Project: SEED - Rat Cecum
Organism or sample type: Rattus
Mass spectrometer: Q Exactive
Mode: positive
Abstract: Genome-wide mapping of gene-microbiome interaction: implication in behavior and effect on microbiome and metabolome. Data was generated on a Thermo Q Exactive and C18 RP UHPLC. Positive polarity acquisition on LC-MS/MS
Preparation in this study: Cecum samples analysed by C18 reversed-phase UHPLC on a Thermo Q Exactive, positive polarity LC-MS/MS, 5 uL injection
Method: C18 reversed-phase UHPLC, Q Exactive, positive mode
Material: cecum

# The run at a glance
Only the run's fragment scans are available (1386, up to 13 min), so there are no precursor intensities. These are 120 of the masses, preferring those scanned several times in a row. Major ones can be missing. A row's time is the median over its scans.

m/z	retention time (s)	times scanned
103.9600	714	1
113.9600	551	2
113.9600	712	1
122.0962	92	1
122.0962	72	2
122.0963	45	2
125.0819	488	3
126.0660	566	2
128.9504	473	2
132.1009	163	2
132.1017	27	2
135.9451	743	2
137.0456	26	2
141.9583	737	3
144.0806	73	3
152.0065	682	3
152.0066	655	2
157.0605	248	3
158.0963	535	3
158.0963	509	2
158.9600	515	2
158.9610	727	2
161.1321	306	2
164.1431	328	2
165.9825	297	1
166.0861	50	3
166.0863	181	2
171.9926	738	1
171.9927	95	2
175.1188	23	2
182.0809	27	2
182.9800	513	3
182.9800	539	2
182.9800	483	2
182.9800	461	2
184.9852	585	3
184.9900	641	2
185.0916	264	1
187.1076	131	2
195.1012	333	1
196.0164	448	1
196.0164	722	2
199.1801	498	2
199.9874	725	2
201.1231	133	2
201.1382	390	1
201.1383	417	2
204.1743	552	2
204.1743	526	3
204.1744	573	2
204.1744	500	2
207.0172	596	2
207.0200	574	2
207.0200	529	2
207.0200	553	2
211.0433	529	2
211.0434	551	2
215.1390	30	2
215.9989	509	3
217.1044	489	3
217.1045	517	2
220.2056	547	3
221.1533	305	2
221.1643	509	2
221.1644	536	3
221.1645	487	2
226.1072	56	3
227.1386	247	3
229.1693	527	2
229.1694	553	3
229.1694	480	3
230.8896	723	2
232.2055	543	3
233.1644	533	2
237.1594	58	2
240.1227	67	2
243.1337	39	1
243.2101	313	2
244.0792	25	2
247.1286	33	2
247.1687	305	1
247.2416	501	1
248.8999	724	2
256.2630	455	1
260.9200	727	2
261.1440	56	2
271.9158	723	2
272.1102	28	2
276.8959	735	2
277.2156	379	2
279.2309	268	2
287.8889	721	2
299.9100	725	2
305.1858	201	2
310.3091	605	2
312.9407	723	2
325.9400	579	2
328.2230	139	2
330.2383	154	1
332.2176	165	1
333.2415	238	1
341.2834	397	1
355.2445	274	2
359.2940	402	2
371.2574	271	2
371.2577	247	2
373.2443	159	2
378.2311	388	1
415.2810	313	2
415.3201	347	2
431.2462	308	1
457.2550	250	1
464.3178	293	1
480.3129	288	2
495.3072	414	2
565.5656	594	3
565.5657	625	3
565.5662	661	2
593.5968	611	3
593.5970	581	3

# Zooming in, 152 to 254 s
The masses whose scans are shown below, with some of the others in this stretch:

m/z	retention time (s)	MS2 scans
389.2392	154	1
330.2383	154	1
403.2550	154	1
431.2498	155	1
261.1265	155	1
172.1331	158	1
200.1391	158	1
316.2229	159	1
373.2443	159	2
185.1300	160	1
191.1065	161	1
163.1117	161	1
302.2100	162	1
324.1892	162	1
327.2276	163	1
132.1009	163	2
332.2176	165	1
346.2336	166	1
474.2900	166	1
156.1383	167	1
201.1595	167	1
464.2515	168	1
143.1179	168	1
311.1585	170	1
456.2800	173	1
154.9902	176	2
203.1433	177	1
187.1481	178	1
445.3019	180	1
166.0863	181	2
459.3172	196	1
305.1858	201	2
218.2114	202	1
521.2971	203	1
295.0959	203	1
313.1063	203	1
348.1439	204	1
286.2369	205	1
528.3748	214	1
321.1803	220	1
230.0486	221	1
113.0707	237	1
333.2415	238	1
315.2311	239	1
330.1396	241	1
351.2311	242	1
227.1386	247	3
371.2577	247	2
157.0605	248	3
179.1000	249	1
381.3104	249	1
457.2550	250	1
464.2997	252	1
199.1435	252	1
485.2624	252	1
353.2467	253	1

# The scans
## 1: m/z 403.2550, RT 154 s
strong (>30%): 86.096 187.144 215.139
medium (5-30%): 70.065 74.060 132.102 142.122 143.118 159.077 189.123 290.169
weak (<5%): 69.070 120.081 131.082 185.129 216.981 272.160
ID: Likely formula C18H34N4O6 ([M+H]+, ion C18H35N4O6+). Confidence 0.99. Class: Polypeptides.
Annotated peaks:
215.139: C10H19N2O3+ loss of C8H16N2O3
189.123: C8H17N2O3+
187.144: C9H19N2O2+
159.077: C6H11N2O3+
143.118: C7H15N2O+
142.122: C8H16NO+
132.102: C6H14NO2+
131.082: C5H11N2O2+
120.081: C8H10N+
86.096: C5H12N+
74.060: C3H8NO+
70.065: C4H8N+

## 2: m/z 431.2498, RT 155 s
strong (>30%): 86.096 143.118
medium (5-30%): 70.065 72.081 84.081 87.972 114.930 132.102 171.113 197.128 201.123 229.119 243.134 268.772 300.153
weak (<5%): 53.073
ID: Likely formula C19H34N4O7 ([M+H]+, ion C19H35N4O7+). Confidence 0.97. Class: Polypeptides.
Annotated peaks:
243.134: C11H19N2O4+ loss of C8H16N2O3
229.119: C10H17N2O4+
201.123: C9H17N2O3+
197.128: C10H17N2O2+
171.113: C8H15N2O2+
143.118: C7H15N2O+
132.102: C6H14NO2+
86.096: C5H12N+
84.081: C5H10N+
72.081: C4H10N+
70.065: C4H8N+

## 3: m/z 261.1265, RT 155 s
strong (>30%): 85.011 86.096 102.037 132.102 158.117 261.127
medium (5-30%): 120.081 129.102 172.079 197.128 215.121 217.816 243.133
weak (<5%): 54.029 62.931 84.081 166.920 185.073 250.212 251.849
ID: Likely formula C11H20N2O3S ([M+H]+, ion C11H21N2O3S+). Confidence 0.98. Class: Carboxylic acids and derivatives.
Annotated peaks:
261.127: C11H21N2O3S+ precursor
215.121: C10H19N2OS+ loss of CH2O2
197.128: C10H17N2O2+ loss of CH4OS
172.079: C8H14NOS+ loss of C3H7NO2
158.117: C8H16NO2+ loss of C3H5NOS
132.102: C6H14NO2+ loss of C5H7NOS
129.102: C6H13N2O+ loss of C5H8O2S
120.081: C8H10N+
102.037: C4H8NS+ loss of C7H13NO3
86.096: C5H12N+ loss of C6H9NO3S
85.011: C4H5S+ loss of C7H16N2O3

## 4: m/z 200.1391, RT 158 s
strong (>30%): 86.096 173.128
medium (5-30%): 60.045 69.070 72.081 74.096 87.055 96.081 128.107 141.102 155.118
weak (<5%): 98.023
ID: Composition C9H18N3O2+; not identified further. Confidence 0.95. Class: Carboxylic acids and derivatives.
Annotated peaks:
173.128: C8H17N2O2+ loss of HCN
155.118: C8H15N2O+ loss of CH3NO
141.102: C7H13N2O+ loss of C2H5NO
128.107: C7H14NO+ loss of C2H4N2O
96.081: C6H10N+ loss of C3H8N2O2
87.055: C3H7N2O+ loss of C6H11NO
86.096: C5H12N+ loss of C4H6N2O2
74.096: C4H12N+ loss of C5H6N2O2
72.081: C4H10N+ loss of C5H8N2O2
69.070: C5H9+ loss of C4H9N3O2
60.045: C2H6NO+ loss of C7H12N2O

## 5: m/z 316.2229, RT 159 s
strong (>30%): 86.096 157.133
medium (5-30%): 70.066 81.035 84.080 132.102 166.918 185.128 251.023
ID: Likely formula C15H29N3O4 ([M+H]+, ion C15H30N3O4+). Confidence 0.98.
Annotated peaks:
185.128: C9H17N2O2+ loss of C6H13NO2
157.133: C8H17N2O+ loss of C7H13NO3
132.102: C6H14NO2+ loss of C9H16N2O2
86.096: C5H12N+
84.080: C5H10N+
70.066: C4H8N+
Chance of each structure for C15H29N3O4 [M+H]+:
Ala-Ile-Ile, CCC(C)C(NC(=O)C(NC(=O)C(C)N)C(C)CC)C(=O)O, p=8%
Ala-Ile-Leu, CCC(C)C(NC(=O)C(C)N)C(=O)NC(CC(C)C)C(=O)O, p=6%
Ala-Leu-Ile, CCC(C)C(NC(=O)C(CC(C)C)NC(=O)C(C)N)C(=O)O, p=5%
Ala-Leu-Leu, CC(C)CC(NC(=O)C(CC(C)C)NC(=O)C(C)N)C(=O)O, p=3%
not listed, p=78%

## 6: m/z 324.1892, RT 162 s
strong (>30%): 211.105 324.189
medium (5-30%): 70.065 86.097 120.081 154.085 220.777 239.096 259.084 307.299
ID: Likely formula C14H27N3O4 ([M+Na]+, ion C14H27N3NaO4+). Confidence 0.92.
Annotated peaks:
324.189: C14H27N3NaO4+ precursor
211.105: C8H16N2NaO3+ loss of C6H11NO
120.081: C8H10N+
86.097: C5H12N+
70.065: C4H8N+

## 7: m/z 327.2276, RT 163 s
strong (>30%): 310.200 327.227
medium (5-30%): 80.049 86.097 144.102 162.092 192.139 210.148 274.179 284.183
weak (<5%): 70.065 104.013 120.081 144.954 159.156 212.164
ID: Ion formula probably C17H31N2O4+. Confidence 0.74.
Annotated peaks:
327.227: C17H31N2O4+ precursor
310.200: C17H28NO4+ loss of NH3
274.179: C17H24NO2+ loss of 2 H2O + NH3
212.164: C12H22NO2+ loss of C5H9NO2
210.148: C12H20NO2+ loss of C5H11NO2
192.139: C12H18NO+ loss of C5H13NO3
144.102: C7H14NO2+ loss of C10H17NO2
120.081: C8H10N+
86.097: C5H12N+
80.049: C5H6N+
70.065: C4H8N+

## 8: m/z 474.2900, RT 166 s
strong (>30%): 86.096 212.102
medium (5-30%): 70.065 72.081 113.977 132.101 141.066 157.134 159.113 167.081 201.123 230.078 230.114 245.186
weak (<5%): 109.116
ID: Composition C21H40N5O7+; not identified further. Confidence 0.95.
Annotated peaks:
245.186: C12H25N2O3+
230.114: C9H16N3O4+
212.102: C9H14N3O3+
201.123: C9H17N2O3+
167.081: C8H11N2O2+
159.113: C7H15N2O2+
157.134: C8H17N2O+
141.066: C6H9N2O2+
132.101: C6H14NO2+
86.096: C5H12N+
72.081: C4H10N+
70.065: C4H8N+

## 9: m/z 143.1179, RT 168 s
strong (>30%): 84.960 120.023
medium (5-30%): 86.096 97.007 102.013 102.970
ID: Likely formula C7H14N2O ([M+H]+, ion C7H15N2O+). Much of the strong signal is not assigned to this ion.

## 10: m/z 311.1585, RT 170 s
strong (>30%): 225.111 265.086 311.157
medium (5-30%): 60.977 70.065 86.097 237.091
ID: By mass alone: 86.097 C5H12N+, 70.065 C4H8N+.

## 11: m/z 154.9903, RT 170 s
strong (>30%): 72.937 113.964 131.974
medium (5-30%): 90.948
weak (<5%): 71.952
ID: Likely inorganic or metal-containing ion. Confidence 0.80.

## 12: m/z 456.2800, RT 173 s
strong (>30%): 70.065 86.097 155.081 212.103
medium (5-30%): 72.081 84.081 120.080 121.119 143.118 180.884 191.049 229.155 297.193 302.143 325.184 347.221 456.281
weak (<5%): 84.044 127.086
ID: Likely formula C21H37N5O6 ([M+H]+, ion C21H38N5O6+). Confidence 0.97. Class: Polypeptides.
Annotated peaks:
456.281: C21H38N5O6+ precursor
297.193: C14H25N4O3+ loss of C7H13NO3
229.155: C11H21N2O3+
212.103: C9H14N3O3+
155.081: C7H11N2O2+
143.118: C7H15N2O+
127.086: C6H11N2O+
120.080: C8H10N+
86.097: C5H12N+
84.081: C5H10N+
84.044: C4H6NO+
72.081: C4H10N+
70.065: C4H8N+

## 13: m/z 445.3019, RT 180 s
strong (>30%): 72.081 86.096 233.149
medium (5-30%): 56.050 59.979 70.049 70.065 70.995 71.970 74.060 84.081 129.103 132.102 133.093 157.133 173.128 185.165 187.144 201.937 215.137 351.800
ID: Likely formula C21H40N4O6 ([M+H]+, ion C21H41N4O6+). Confidence 0.95.
Annotated peaks:
233.149: C10H21N2O4+
187.144: C9H19N2O2+
185.165: C10H21N2O+
173.128: C8H17N2O2+
157.133: C8H17N2O+
132.102: C6H14NO2+
129.103: C6H13N2O+
86.096: C5H12N+
84.081: C5H10N+
74.060: C3H8NO+
72.081: C4H10N+
70.065: C4H8N+
56.050: C3H6N+

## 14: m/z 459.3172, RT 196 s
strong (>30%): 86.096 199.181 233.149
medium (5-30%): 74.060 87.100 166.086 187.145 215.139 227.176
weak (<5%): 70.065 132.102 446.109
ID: Likely formula C22H42N4O6 ([M+H]+, ion C22H43N4O6+). Confidence 0.99. Class: Polypeptides.
Annotated peaks:
233.149: C10H21N2O4+
227.176: C12H23N2O2+
215.139: C10H19N2O3+
199.181: C11H23N2O+
187.145: C9H19N2O2+
166.086: C9H12NO2+
132.102: C6H14NO2+
86.096: C5H12N+
74.060: C3H8NO+
70.065: C4H8N+

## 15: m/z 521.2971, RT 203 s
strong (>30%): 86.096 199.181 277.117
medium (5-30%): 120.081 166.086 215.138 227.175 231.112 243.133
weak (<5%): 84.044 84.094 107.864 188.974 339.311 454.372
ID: Likely formula C26H40N4O7 ([M+H]+, ion C26H41N4O7+). Confidence 0.98.
Annotated peaks:
277.117: C14H17N2O4+
243.133: C11H19N2O4+
231.112: C13H15N2O2+
227.175: C12H23N2O2+
215.138: C10H19N2O3+
199.181: C11H23N2O+
166.086: C9H12NO2+
120.081: C8H10N+
86.096: C5H12N+
Chance of each structure for C26H40N4O7 [M+H]+:
CCC(C)C(N)C(=O)NC(C(=O)NC(CCC(=O)O)C(=O)NC(Cc1ccccc1)C(=O)O)C(C)CC (in silico), p=11%
CCC(C)C(N)C(=O)NC(CC(C)C)C(=O)NC(CCC(=O)O)C(=O)NC(Cc1ccccc1)C(=O)O (in silico), p=4%
CCC(C)C(NC(=O)C(N)CC(C)C)C(=O)NC(CCC(=O)O)C(=O)NC(Cc1ccccc1)C(=O)O (in silico), p=4%
not listed, p=81%

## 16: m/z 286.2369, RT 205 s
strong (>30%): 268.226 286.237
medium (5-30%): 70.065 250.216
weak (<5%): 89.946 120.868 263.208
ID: Likely formula C16H31NO3 ([M+H]+, ion C16H32NO3+). Confidence 0.94.
Annotated peaks:
286.237: C16H32NO3+ precursor
268.226: C16H30NO2+ loss of H2O
250.216: C16H28NO+ loss of 2 H2O
70.065: C4H8N+
Chance of each structure for C16H31NO3 [M+H]+:
CC1NC(CCCCCCCCCC(=O)O)CCC1O (in silico), p=14%
not listed, p=86%

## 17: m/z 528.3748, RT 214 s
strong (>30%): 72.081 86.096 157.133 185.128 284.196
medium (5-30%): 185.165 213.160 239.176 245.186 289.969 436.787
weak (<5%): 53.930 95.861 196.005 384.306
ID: Likely formula C26H49N5O6 ([M+H]+, ion C26H50N5O6+). Confidence 0.99. Class: Carboxylic acids and derivatives.
Annotated peaks:
284.196: C14H26N3O3+
245.186: C12H25N2O3+
213.160: C11H21N2O2+
185.165: C10H21N2O+
185.128: C9H17N2O2+
157.133: C8H17N2O+
86.096: C5H12N+
72.081: C4H10N+

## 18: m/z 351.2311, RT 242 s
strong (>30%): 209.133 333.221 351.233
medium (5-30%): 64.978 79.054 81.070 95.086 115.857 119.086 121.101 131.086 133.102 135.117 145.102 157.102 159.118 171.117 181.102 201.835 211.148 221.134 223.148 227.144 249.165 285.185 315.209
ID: Ion formula probably C24H31O2+. Confidence 0.73.
Annotated peaks:
351.233: C24H31O2+ precursor
333.221: C24H29O+ loss of H2O
285.185: C19H25O2+ loss of C5H6
223.148: C17H19+ loss of C7H12O2
211.148: C16H19+ loss of C8H12O2
209.133: C16H17+ loss of C8H14O2
181.102: C14H13+ loss of C10H18O2
171.117: C13H15+ loss of C11H16O2
157.102: C12H13+ loss of C12H18O2
145.102: C11H13+
135.117: C10H15+
133.102: C10H13+
131.086: C10H11+
121.101: C9H13+
119.086: C9H11+
95.086: C7H11+
81.070: C6H9+
79.054: C6H7+

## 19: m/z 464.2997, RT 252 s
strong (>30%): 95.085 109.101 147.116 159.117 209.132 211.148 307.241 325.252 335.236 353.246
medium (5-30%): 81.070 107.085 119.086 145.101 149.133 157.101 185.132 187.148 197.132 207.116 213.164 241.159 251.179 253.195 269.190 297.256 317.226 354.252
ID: Composition C26H42NO6+; not identified further. Confidence 1.00. Class: Steroids and steroid derivatives.
Annotated peaks:
353.246: C24H33O2+
335.236: C24H31O+
325.252: C23H33O+ loss of C3H9NO5
317.226: C24H29+
307.241: C23H31+
269.190: C19H25O+ loss of C7H17NO5
253.195: C19H25+
251.179: C19H23+
241.159: C17H21O+
213.164: C16H21+
211.148: C16H19+
209.132: C16H17+
207.116: C16H15+
197.132: C15H17+
187.148: C14H19+
185.132: C14H17+
159.117: C12H15+
157.101: C12H13+
149.133: C11H17+
147.116: C11H15+
145.101: C11H13+
119.086: C9H11+
109.101: C8H13+
107.085: C8H11+
95.085: C7H11+
81.070: C6H9+

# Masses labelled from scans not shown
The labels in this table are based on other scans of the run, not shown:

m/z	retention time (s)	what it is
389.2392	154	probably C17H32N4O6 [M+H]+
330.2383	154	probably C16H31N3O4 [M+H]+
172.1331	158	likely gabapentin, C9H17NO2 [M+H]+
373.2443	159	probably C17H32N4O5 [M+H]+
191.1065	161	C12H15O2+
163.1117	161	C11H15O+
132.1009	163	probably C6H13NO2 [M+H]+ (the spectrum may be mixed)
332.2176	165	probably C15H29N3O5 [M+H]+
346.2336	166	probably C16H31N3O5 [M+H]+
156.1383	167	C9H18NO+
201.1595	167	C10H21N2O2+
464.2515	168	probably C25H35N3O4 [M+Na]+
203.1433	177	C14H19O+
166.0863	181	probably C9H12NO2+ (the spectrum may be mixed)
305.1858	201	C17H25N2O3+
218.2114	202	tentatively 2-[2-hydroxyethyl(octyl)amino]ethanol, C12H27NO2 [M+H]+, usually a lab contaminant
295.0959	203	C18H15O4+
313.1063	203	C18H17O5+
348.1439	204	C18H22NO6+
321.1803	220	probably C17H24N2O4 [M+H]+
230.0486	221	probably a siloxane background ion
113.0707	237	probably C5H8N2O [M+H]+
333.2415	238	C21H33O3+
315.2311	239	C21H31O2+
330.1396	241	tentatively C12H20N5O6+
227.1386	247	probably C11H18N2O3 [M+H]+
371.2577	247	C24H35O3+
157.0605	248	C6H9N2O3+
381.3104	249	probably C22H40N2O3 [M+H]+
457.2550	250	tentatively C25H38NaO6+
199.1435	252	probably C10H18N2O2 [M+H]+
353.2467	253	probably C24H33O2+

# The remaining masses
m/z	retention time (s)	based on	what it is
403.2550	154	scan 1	probably C18H34N4O6 [M+H]+
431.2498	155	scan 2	probably C19H34N4O7 [M+H]+
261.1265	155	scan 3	probably C11H20N2O3S [M+H]+
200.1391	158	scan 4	C9H18N3O2+
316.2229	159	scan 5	probably C15H29N3O4 [M+H]+
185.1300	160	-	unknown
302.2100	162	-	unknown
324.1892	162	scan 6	probably C14H27N3O4 [M+Na]+
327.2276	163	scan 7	tentatively C17H31N2O4+
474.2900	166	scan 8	C21H40N5O7+
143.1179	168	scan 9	probably C7H14N2O [M+H]+ (the spectrum may be mixed)
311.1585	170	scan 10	unknown
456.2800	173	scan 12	probably C21H37N5O6 [M+H]+
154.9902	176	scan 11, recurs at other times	probably an inorganic or metal-containing ion (perhaps background, or a peak's tail)
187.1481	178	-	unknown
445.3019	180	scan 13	probably C21H40N4O6 [M+H]+
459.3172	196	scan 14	probably C22H42N4O6 [M+H]+
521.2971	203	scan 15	probably C26H40N4O7 [M+H]+
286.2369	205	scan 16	probably C16H31NO3 [M+H]+
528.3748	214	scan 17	probably C26H49N5O6 [M+H]+
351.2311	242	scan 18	tentatively C24H31O2+
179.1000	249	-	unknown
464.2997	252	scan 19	C26H42NO6+
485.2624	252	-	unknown